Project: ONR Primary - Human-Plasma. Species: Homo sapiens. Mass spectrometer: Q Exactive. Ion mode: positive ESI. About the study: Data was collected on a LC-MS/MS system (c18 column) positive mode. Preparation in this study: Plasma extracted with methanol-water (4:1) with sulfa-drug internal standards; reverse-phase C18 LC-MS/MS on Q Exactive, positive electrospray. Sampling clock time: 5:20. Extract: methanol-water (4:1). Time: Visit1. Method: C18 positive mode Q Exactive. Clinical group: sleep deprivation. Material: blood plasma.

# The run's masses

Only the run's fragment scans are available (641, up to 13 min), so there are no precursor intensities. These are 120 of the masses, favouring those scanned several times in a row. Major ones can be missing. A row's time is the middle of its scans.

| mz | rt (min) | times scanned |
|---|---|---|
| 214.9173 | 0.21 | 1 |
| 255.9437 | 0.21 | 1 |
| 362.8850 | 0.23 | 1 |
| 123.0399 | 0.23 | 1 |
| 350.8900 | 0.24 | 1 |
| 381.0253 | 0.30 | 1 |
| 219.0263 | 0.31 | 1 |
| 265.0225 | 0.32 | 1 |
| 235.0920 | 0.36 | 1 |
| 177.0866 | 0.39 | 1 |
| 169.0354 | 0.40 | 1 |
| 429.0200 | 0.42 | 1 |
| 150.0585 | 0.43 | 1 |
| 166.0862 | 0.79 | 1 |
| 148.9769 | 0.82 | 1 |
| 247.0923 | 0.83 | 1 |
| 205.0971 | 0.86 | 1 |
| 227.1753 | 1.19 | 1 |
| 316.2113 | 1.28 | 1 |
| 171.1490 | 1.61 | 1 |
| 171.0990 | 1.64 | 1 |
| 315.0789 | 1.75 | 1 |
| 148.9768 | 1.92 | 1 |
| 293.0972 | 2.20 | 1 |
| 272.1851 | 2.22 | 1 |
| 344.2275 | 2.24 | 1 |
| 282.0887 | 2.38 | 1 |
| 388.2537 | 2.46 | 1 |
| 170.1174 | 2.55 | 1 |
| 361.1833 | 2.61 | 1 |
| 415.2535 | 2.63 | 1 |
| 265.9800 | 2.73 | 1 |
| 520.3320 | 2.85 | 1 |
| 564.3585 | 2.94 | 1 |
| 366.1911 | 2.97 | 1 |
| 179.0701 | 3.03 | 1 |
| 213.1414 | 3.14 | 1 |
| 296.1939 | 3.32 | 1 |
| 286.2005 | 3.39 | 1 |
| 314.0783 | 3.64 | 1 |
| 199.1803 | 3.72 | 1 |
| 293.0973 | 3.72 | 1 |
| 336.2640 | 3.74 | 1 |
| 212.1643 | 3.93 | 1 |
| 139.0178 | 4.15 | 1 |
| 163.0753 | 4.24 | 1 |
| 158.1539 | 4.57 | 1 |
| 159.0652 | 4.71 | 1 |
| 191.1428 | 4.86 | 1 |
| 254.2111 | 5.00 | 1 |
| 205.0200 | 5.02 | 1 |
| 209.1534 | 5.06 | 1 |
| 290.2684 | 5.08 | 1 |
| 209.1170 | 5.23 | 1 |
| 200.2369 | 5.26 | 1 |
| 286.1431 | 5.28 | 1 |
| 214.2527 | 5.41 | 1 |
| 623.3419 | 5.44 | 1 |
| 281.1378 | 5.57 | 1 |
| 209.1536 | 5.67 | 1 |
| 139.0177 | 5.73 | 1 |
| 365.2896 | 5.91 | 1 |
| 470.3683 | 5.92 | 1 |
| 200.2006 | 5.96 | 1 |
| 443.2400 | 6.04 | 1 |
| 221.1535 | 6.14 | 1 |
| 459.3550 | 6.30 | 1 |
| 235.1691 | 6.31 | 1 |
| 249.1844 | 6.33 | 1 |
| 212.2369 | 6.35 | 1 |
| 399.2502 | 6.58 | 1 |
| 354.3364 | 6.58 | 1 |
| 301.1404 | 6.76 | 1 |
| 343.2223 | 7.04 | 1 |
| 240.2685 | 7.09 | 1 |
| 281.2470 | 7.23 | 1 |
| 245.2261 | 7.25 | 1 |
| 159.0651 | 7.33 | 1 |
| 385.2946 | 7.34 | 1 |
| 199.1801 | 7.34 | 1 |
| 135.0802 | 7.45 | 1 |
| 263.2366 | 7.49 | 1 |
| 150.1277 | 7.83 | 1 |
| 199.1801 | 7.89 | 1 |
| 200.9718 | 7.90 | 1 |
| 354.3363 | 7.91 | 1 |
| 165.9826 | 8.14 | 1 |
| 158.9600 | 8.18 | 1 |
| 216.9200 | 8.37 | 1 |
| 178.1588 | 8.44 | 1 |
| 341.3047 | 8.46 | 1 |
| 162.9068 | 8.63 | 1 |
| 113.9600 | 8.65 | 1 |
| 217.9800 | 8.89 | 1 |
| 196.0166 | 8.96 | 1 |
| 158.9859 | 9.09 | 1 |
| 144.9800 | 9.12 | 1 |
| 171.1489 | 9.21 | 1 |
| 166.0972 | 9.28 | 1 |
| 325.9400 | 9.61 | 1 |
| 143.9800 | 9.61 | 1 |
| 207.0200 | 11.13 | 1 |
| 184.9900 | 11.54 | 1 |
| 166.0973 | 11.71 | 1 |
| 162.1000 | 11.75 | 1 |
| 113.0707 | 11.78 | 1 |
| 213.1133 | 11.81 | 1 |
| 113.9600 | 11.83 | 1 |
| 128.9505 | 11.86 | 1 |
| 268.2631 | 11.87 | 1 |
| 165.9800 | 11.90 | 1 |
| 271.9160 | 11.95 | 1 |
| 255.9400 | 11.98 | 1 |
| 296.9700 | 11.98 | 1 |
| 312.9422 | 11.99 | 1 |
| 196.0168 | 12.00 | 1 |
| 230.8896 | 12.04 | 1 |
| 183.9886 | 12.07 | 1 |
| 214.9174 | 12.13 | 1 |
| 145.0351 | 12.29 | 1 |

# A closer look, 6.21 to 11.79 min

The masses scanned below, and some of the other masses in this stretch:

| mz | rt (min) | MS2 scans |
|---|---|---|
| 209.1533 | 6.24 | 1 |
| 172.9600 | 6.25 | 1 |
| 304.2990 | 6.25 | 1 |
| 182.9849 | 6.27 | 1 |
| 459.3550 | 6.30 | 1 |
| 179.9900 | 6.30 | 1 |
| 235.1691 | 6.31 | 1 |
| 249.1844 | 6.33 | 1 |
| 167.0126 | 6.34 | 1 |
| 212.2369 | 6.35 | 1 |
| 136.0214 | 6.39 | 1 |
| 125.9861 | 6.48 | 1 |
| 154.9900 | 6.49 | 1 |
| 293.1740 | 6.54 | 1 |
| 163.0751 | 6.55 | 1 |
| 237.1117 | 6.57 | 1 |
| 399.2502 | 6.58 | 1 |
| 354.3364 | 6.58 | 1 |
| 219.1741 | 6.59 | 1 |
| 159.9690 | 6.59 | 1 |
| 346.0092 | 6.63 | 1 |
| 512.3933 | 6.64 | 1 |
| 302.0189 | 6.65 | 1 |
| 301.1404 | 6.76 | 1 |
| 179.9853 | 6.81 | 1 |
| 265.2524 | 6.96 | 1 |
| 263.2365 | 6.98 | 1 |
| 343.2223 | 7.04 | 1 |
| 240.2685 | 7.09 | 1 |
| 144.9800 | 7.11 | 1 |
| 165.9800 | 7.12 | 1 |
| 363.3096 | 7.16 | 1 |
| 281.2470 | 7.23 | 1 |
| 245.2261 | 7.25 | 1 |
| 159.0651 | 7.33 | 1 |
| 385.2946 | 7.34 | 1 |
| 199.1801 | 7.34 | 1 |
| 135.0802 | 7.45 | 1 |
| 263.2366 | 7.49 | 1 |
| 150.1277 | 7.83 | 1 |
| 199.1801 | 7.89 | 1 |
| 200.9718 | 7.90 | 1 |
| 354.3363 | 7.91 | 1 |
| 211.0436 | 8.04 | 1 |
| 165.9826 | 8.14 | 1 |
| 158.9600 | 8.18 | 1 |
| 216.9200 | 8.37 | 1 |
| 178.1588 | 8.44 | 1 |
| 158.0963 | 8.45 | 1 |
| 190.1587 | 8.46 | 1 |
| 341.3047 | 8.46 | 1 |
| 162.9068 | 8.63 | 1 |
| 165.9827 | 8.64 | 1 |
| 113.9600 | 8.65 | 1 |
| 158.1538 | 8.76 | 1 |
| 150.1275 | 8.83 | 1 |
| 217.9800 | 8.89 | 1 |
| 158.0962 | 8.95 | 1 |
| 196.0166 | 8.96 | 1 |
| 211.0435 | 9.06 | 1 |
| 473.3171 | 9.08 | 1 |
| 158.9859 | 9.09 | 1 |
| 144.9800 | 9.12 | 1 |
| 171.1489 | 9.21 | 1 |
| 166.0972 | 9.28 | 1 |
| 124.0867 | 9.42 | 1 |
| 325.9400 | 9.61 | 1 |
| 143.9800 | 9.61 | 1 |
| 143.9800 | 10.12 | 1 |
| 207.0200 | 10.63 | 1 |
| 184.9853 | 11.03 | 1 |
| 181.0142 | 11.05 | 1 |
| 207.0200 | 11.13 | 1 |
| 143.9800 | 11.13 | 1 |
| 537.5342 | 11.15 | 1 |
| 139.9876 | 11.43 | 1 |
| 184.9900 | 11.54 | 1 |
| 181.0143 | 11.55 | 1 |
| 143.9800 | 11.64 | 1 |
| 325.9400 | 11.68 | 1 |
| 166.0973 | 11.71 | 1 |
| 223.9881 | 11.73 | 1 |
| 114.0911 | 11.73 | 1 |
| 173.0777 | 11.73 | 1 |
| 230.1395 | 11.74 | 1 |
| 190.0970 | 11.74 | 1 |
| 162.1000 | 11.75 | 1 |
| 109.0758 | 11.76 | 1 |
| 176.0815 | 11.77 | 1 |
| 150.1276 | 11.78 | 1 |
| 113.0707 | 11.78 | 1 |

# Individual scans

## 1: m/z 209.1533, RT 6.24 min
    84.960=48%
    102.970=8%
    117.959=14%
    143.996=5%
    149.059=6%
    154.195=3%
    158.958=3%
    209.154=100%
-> Composition C13H21O2+; not identified further. This scan alone may not settle the call.

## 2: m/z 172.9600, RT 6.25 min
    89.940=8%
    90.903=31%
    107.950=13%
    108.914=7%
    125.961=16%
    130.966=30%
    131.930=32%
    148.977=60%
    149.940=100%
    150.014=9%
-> Reads as inorganic or metal-containing ion.

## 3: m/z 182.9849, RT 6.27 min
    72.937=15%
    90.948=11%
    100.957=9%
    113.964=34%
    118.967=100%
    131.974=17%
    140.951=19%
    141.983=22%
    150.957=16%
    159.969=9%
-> Reads as inorganic or metal-containing ion.

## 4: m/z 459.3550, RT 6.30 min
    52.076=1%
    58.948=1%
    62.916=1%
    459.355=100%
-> Tentative composition C26H48N2NaO3+. Another ion of the same compound would help confirm this.

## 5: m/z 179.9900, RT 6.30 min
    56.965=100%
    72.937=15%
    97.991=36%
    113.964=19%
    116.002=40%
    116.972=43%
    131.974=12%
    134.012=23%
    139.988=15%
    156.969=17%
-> Reads as inorganic or metal-containing ion.

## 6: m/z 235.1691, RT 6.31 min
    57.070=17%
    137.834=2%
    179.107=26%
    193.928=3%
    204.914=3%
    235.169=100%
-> C15H23O2+; most likely C15H22O2 as [M+H]+. No structure assigned.
Chance of each structure for C15H22O2 [M+H]+:
0.34 3,5-Ditert-butyl-4-hydroxybenzaldehyde, CC(C)(C)c1cc(C=O)cc(C(C)(C)C)c1O
0.09 3,5-Di-tert-butylsalicylaldehyde, CC(C)(C)c1cc(C=O)c(O)c(C(C)(C)C)c1
0.03 5-tert-butyl-2,2,7-trimethyl-3H-1-benzofuran-6-ol, Cc1c(O)c(C(C)(C)C)cc2c1OC(C)(C)C2
0.54 not listed
Peaks:
m/z 235.169 C15H23O2+ precursor
m/z 179.107 C11H15O2+
m/z 57.070 C4H9+

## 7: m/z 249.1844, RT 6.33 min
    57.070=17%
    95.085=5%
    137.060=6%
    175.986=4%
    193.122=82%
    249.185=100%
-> [M+H]+ of C16H24O2, probably 3',5'-Bis(tert-butyl)-4'-hydroxyacetophenone, CC(=O)c1cc(C(C)(C)C)c(O)c(C(C)(C)C)c1.
Chance of each structure for C16H24O2 [M+H]+:
0.76 3',5'-Bis(tert-butyl)-4'-hydroxyacetophenone, CC(=O)c1cc(C(C)(C)C)c(O)c(C(C)(C)C)c1
0.03 1-(3,5-ditert-butyl-2-hydroxyphenyl)ethanone, CC(=O)c1cc(C(C)(C)C)cc(C(C)(C)C)c1O
0.03 7-tert-butyl-2,2,8-trimethyl-3,4-dihydrochromen-6-ol, Cc1c2c(cc(O)c1C(C)(C)C)CCC(C)(C)O2
0.18 not listed
Peaks:
m/z 249.185 C16H25O2+ precursor
m/z 193.122 C12H17O2+
m/z 137.060 C8H9O2+
m/z 95.085 C7H11+
m/z 57.070 C4H9+

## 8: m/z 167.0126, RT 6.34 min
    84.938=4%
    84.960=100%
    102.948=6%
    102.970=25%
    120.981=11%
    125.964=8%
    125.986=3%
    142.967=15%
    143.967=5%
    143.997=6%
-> Reads as inorganic or metal-containing ion.

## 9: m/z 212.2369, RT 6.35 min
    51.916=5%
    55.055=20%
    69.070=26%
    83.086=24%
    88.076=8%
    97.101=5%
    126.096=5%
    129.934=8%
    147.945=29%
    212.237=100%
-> Composition C14H30N+; not identified further.
Peaks:
m/z 212.237 C14H30N+ precursor
m/z 97.101 C7H13+
m/z 83.086 C6H11+
m/z 69.070 C5H9+
m/z 55.055 C4H7+

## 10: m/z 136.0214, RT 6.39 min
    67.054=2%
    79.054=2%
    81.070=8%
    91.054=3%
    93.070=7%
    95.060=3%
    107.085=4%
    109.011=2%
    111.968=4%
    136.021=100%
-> Tentative composition C7H6NS+. The call may need more than this one scan.

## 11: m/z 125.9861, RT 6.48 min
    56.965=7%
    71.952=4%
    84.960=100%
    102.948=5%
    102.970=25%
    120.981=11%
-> Likely calcium adduct ion: CaC3H4NO2+.

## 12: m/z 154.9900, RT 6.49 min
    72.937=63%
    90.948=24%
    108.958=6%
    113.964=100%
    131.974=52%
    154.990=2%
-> Reads as inorganic or metal-containing ion.

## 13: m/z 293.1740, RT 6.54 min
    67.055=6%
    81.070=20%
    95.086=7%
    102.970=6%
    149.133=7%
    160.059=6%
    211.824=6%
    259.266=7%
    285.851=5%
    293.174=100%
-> Tentative composition C17H25O4+.
Chance of each structure for C17H24O4 [M+H]+:
0.08 C=CC(=O)OC=C(C)C(=O)OC1CC2CCC1(C)C2(C)C
0.04 C=C(CC=CC(=O)O)C(=O)OC1CC2CCC1(C)C2(C)C
0.88 not listed
Peaks:
m/z 293.174 C17H25O4+ precursor
m/z 149.133 C11H17+
m/z 95.086 C7H11+
m/z 81.070 C6H9+
m/z 67.055 C5H7+

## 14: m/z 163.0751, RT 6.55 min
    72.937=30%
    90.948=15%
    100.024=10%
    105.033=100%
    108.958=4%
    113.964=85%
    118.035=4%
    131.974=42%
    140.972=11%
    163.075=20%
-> Composition C10H11O2+; not identified further. Some main peaks are unassigned, so the spectrum may be mixed.

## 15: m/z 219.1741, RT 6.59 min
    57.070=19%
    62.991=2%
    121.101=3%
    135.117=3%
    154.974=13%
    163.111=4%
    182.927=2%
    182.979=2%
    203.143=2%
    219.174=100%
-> C15H23O+; most likely C15H22O as [M+H]+. No structure assigned. This scan alone may not settle the call.
Chance of each structure for C15H22O [M+H]+:
0.20 3,5-Di-tert-butylbenzaldehyde, CC(C)(C)c1cc(C=O)cc(C(C)(C)C)c1
0.09 C=C1C=C(C(C)(C)C)C(=O)C(C(C)(C)C)=C1
0.71 not listed
Peaks:
m/z 219.174 C15H23O+ precursor
m/z 203.143 C14H19O+
m/z 163.111 C11H15O+
m/z 135.117 C10H15+
m/z 121.101 C9H13+
m/z 57.070 C4H9+

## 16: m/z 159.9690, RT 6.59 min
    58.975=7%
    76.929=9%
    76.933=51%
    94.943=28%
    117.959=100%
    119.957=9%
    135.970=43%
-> Reads as inorganic or metal-containing ion.

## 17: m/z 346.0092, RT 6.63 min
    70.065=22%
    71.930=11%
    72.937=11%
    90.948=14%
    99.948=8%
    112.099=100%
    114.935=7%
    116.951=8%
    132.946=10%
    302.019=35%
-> Likely iron adduct ion: FeC10H14N2O8+.

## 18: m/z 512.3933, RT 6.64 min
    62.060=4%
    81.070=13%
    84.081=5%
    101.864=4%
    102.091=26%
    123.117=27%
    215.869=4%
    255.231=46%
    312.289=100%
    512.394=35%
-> C29H54NO6+; most likely C29H53NO6 as [M+H]+. No structure assigned.
Chance of each structure for C29H53NO6 [M+H]+:
0.17 CCCCCCCCCCCCCC(=O)OCCN1C(C)(C)CC(OC(=O)CCC(=O)O)CC1(C)C (in silico)
0.83 not listed
Peaks:
m/z 512.394 C29H54NO6+ precursor
m/z 312.289 C19H38NO2+
m/z 255.231 C16H31O2+
m/z 123.117 C9H15+
m/z 102.091 C5H12NO+
m/z 84.081 C5H10N+
m/z 81.070 C6H9+

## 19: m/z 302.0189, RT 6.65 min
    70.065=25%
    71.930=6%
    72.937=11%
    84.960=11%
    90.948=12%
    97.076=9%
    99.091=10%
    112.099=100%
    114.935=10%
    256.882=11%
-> Low-mass fragments fit 99.091 C5H11N2+, 97.076 C5H9N2+, 70.065 C4H8N+.

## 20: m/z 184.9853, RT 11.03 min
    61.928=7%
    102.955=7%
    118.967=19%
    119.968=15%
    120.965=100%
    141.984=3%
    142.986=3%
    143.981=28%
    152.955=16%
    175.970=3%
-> Reads as inorganic or metal-containing ion.

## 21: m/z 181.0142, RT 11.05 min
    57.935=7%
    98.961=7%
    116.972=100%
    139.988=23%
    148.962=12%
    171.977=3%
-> Reads as inorganic or metal-containing ion.

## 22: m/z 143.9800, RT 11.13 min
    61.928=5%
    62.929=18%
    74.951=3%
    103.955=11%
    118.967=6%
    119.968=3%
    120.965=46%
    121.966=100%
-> Reads as inorganic or metal-containing ion.

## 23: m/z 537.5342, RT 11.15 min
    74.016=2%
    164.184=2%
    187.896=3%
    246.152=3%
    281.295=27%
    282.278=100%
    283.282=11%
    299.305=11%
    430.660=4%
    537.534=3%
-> [M+H]+ of C34H68N2O2; a weak lead is N-[2-(hexadecanoylamino)ethyl]hexadecanamide, CCCCCCCCCCCCCCCC(=O)NCCNC(=O)CCCCCCCCCCCCCCC or something close to it. Likely class: Fatty Acyls.
Peaks:
m/z 537.534 C34H69N2O2+ precursor
m/z 299.305 C18H39N2O+
m/z 282.278 C18H36NO+
m/z 281.295 C18H37N2+

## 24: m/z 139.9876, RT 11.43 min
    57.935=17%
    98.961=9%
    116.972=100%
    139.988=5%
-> Reads as inorganic or metal-containing ion.

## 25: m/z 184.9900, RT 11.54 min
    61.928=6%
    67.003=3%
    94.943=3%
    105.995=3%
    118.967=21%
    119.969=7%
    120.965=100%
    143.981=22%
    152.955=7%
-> Reads as inorganic or metal-containing ion.

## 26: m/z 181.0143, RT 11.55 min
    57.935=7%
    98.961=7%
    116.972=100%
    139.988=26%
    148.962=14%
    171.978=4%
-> Reads as inorganic or metal-containing ion.

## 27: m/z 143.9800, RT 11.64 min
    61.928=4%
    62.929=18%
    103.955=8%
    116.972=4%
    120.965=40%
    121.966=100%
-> Reads as inorganic or metal-containing ion.

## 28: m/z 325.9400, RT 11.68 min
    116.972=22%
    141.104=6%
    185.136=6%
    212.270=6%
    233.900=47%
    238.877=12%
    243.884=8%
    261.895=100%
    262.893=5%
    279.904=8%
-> Reads as inorganic or metal-containing ion.

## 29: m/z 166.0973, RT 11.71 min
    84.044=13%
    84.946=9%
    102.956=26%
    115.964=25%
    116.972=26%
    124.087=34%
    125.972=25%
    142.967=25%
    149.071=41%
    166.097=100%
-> Composition C8H12N3O+; not identified further.

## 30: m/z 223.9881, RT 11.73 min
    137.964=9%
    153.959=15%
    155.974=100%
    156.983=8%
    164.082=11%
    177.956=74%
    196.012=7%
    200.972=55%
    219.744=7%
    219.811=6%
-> Reads as inorganic or metal-containing ion.

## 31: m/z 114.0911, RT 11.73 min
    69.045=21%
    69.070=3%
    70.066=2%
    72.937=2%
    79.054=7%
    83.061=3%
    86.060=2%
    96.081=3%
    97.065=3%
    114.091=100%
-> Composition C6H12NO+; not identified further.

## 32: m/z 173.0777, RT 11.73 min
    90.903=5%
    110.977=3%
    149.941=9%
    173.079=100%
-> Reads as inorganic or metal-containing ion. This scan alone may not settle the call.

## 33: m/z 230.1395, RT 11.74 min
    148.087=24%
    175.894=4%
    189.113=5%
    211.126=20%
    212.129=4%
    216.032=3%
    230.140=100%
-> Tentative composition C12H16N5+. This scan alone may not settle the call.

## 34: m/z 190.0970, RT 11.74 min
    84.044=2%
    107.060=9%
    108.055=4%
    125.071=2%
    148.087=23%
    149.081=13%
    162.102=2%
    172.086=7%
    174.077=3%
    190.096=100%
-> C10H12N3O+; most likely C10H11N3O as [M+H]+. No structure assigned.
Chance of each structure for C10H11N3O [M+H]+:
0.10 Cc1cc(C)n2c(=O)cc(C)nc2n1 (in silico)
0.90 not listed
Peaks:
m/z 190.096 C10H12N3O+ precursor
m/z 172.086 C10H10N3+
m/z 162.102 C9H12N3+
m/z 148.087 C8H10N3+
m/z 125.071 C6H9N2O+
m/z 108.055 C5H6N3+
m/z 107.060 C6H7N2+
m/z 84.044 C4H6NO+

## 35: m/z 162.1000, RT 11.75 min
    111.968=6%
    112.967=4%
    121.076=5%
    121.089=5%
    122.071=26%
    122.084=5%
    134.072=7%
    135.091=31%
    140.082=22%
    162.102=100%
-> C9H12N3+; most likely C9H11N3 as [M+H]+. No structure assigned.
Peaks:
m/z 162.102 C9H12N3+ precursor
m/z 135.091 C8H11N2+
m/z 134.072 C7H8N3+
m/z 122.084 C7H10N2+•
m/z 122.071 C6H8N3+
m/z 121.089 C8H11N+•
m/z 121.076 C7H9N2+

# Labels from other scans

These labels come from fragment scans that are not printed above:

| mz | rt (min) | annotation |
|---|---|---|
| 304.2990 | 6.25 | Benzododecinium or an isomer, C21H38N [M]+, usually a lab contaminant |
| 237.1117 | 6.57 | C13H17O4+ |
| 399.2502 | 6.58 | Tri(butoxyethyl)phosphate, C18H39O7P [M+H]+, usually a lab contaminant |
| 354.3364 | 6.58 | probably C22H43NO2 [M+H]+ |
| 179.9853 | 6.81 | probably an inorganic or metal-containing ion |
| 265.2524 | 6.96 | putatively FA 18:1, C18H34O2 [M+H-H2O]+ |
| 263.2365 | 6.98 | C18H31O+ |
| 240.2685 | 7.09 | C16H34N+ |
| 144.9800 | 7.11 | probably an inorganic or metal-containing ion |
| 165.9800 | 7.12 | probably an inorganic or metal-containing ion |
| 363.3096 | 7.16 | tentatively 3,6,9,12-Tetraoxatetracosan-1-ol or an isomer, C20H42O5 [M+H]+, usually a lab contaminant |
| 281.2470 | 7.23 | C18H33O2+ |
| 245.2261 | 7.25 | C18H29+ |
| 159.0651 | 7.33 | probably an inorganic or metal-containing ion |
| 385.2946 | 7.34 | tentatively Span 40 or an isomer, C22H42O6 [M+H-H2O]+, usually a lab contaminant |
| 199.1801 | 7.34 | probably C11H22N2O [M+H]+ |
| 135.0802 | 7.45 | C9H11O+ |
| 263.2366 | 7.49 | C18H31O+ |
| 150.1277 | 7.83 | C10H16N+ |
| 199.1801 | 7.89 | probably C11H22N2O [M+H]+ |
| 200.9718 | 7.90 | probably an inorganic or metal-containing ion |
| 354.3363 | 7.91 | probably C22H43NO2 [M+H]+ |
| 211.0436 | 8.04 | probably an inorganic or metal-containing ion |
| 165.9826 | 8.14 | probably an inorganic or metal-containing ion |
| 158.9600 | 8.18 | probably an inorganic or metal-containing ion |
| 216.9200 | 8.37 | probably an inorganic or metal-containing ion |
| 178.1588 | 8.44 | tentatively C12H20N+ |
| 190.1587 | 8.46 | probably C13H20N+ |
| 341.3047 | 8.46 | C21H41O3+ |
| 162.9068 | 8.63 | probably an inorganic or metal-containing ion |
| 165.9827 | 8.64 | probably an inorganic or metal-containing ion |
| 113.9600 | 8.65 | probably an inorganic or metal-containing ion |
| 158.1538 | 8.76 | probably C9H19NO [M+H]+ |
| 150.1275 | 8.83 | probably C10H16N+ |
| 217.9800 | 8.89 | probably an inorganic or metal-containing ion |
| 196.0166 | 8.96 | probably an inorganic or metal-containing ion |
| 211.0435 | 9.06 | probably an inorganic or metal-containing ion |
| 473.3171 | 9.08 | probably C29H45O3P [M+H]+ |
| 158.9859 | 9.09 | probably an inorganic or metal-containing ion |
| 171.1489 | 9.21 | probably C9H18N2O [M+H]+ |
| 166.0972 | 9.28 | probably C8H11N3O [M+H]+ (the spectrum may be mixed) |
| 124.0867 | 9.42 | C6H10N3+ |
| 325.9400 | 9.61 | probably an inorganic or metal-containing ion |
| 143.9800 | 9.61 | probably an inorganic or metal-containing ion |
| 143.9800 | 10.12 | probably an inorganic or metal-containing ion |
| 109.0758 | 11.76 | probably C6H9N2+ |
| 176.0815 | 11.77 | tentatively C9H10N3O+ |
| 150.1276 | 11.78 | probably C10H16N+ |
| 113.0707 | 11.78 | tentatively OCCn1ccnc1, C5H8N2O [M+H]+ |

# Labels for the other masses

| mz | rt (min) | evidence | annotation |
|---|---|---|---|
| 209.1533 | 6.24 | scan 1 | probably C13H21O2+ |
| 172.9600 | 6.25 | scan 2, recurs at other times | probably an inorganic or metal-containing ion (perhaps background, or a peak's tail) |
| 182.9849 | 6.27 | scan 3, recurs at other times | probably an inorganic or metal-containing ion (perhaps background, or a peak's tail) |
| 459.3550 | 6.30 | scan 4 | tentatively C26H48N2NaO3+ |
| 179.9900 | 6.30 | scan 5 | probably an inorganic or metal-containing ion |
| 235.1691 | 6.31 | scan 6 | probably C15H22O2 [M+H]+ |
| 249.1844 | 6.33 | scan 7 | likely 3',5'-Bis(tert-butyl)-4'-hydroxyacetophenone, C16H24O2 [M+H]+, usually a lab contaminant |
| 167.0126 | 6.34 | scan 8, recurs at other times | probably an inorganic or metal-containing ion (perhaps background, or a peak's tail) |
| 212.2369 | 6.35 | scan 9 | C14H30N+ |
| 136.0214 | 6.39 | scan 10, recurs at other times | tentatively C7H6NS+ (perhaps background, or a peak's tail) |
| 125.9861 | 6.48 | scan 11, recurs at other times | probably a calcium adduct ion (perhaps background, or a peak's tail) |
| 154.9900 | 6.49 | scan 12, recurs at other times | probably an inorganic or metal-containing ion (perhaps background, or a peak's tail) |
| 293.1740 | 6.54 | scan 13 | tentatively C17H25O4+ |
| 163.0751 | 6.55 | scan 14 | probably C10H11O2+ (the spectrum may be mixed) |
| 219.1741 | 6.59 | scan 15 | probably C15H22O [M+H]+ |
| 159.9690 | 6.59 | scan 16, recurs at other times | probably an inorganic or metal-containing ion (perhaps background, or a peak's tail) |
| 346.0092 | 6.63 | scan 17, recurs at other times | probably an iron adduct ion (perhaps background, or a peak's tail) |
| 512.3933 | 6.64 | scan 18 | probably C29H53NO6 [M+H]+ |
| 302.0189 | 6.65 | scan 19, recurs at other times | unknown (perhaps background, or a peak's tail) |
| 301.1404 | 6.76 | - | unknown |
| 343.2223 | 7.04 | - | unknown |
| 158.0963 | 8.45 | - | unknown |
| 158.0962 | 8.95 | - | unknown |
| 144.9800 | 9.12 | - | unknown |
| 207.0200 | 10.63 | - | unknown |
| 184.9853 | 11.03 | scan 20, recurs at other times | probably an inorganic or metal-containing ion (perhaps background, or a peak's tail) |
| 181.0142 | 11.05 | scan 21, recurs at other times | probably an inorganic or metal-containing ion (perhaps background, or a peak's tail) |
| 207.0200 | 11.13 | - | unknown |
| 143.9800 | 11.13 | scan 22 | probably an inorganic or metal-containing ion |
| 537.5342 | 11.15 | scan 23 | tentatively N-[2-(hexadecanoylamino)ethyl]hexadecanamide or an isomer, C34H68N2O2 [M+H]+, usually a lab contaminant |
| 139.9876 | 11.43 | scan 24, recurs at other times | probably an inorganic or metal-containing ion (perhaps background, or a peak's tail) |
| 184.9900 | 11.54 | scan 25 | probably an inorganic or metal-containing ion |
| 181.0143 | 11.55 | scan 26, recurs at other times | probably an inorganic or metal-containing ion (perhaps background, or a peak's tail) |
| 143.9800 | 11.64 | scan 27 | probably an inorganic or metal-containing ion |
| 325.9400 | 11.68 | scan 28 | probably an inorganic or metal-containing ion |
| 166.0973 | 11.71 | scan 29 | probably C8H12N3O+ |
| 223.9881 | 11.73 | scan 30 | probably an inorganic or metal-containing ion |
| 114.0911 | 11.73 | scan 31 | probably C6H12NO+ |
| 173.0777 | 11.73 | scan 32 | probably an inorganic or metal-containing ion |
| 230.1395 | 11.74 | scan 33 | tentatively C12H16N5+ |
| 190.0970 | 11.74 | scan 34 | probably C10H11N3O [M+H]+ |
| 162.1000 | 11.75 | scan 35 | probably C9H11N3 [M+H]+ |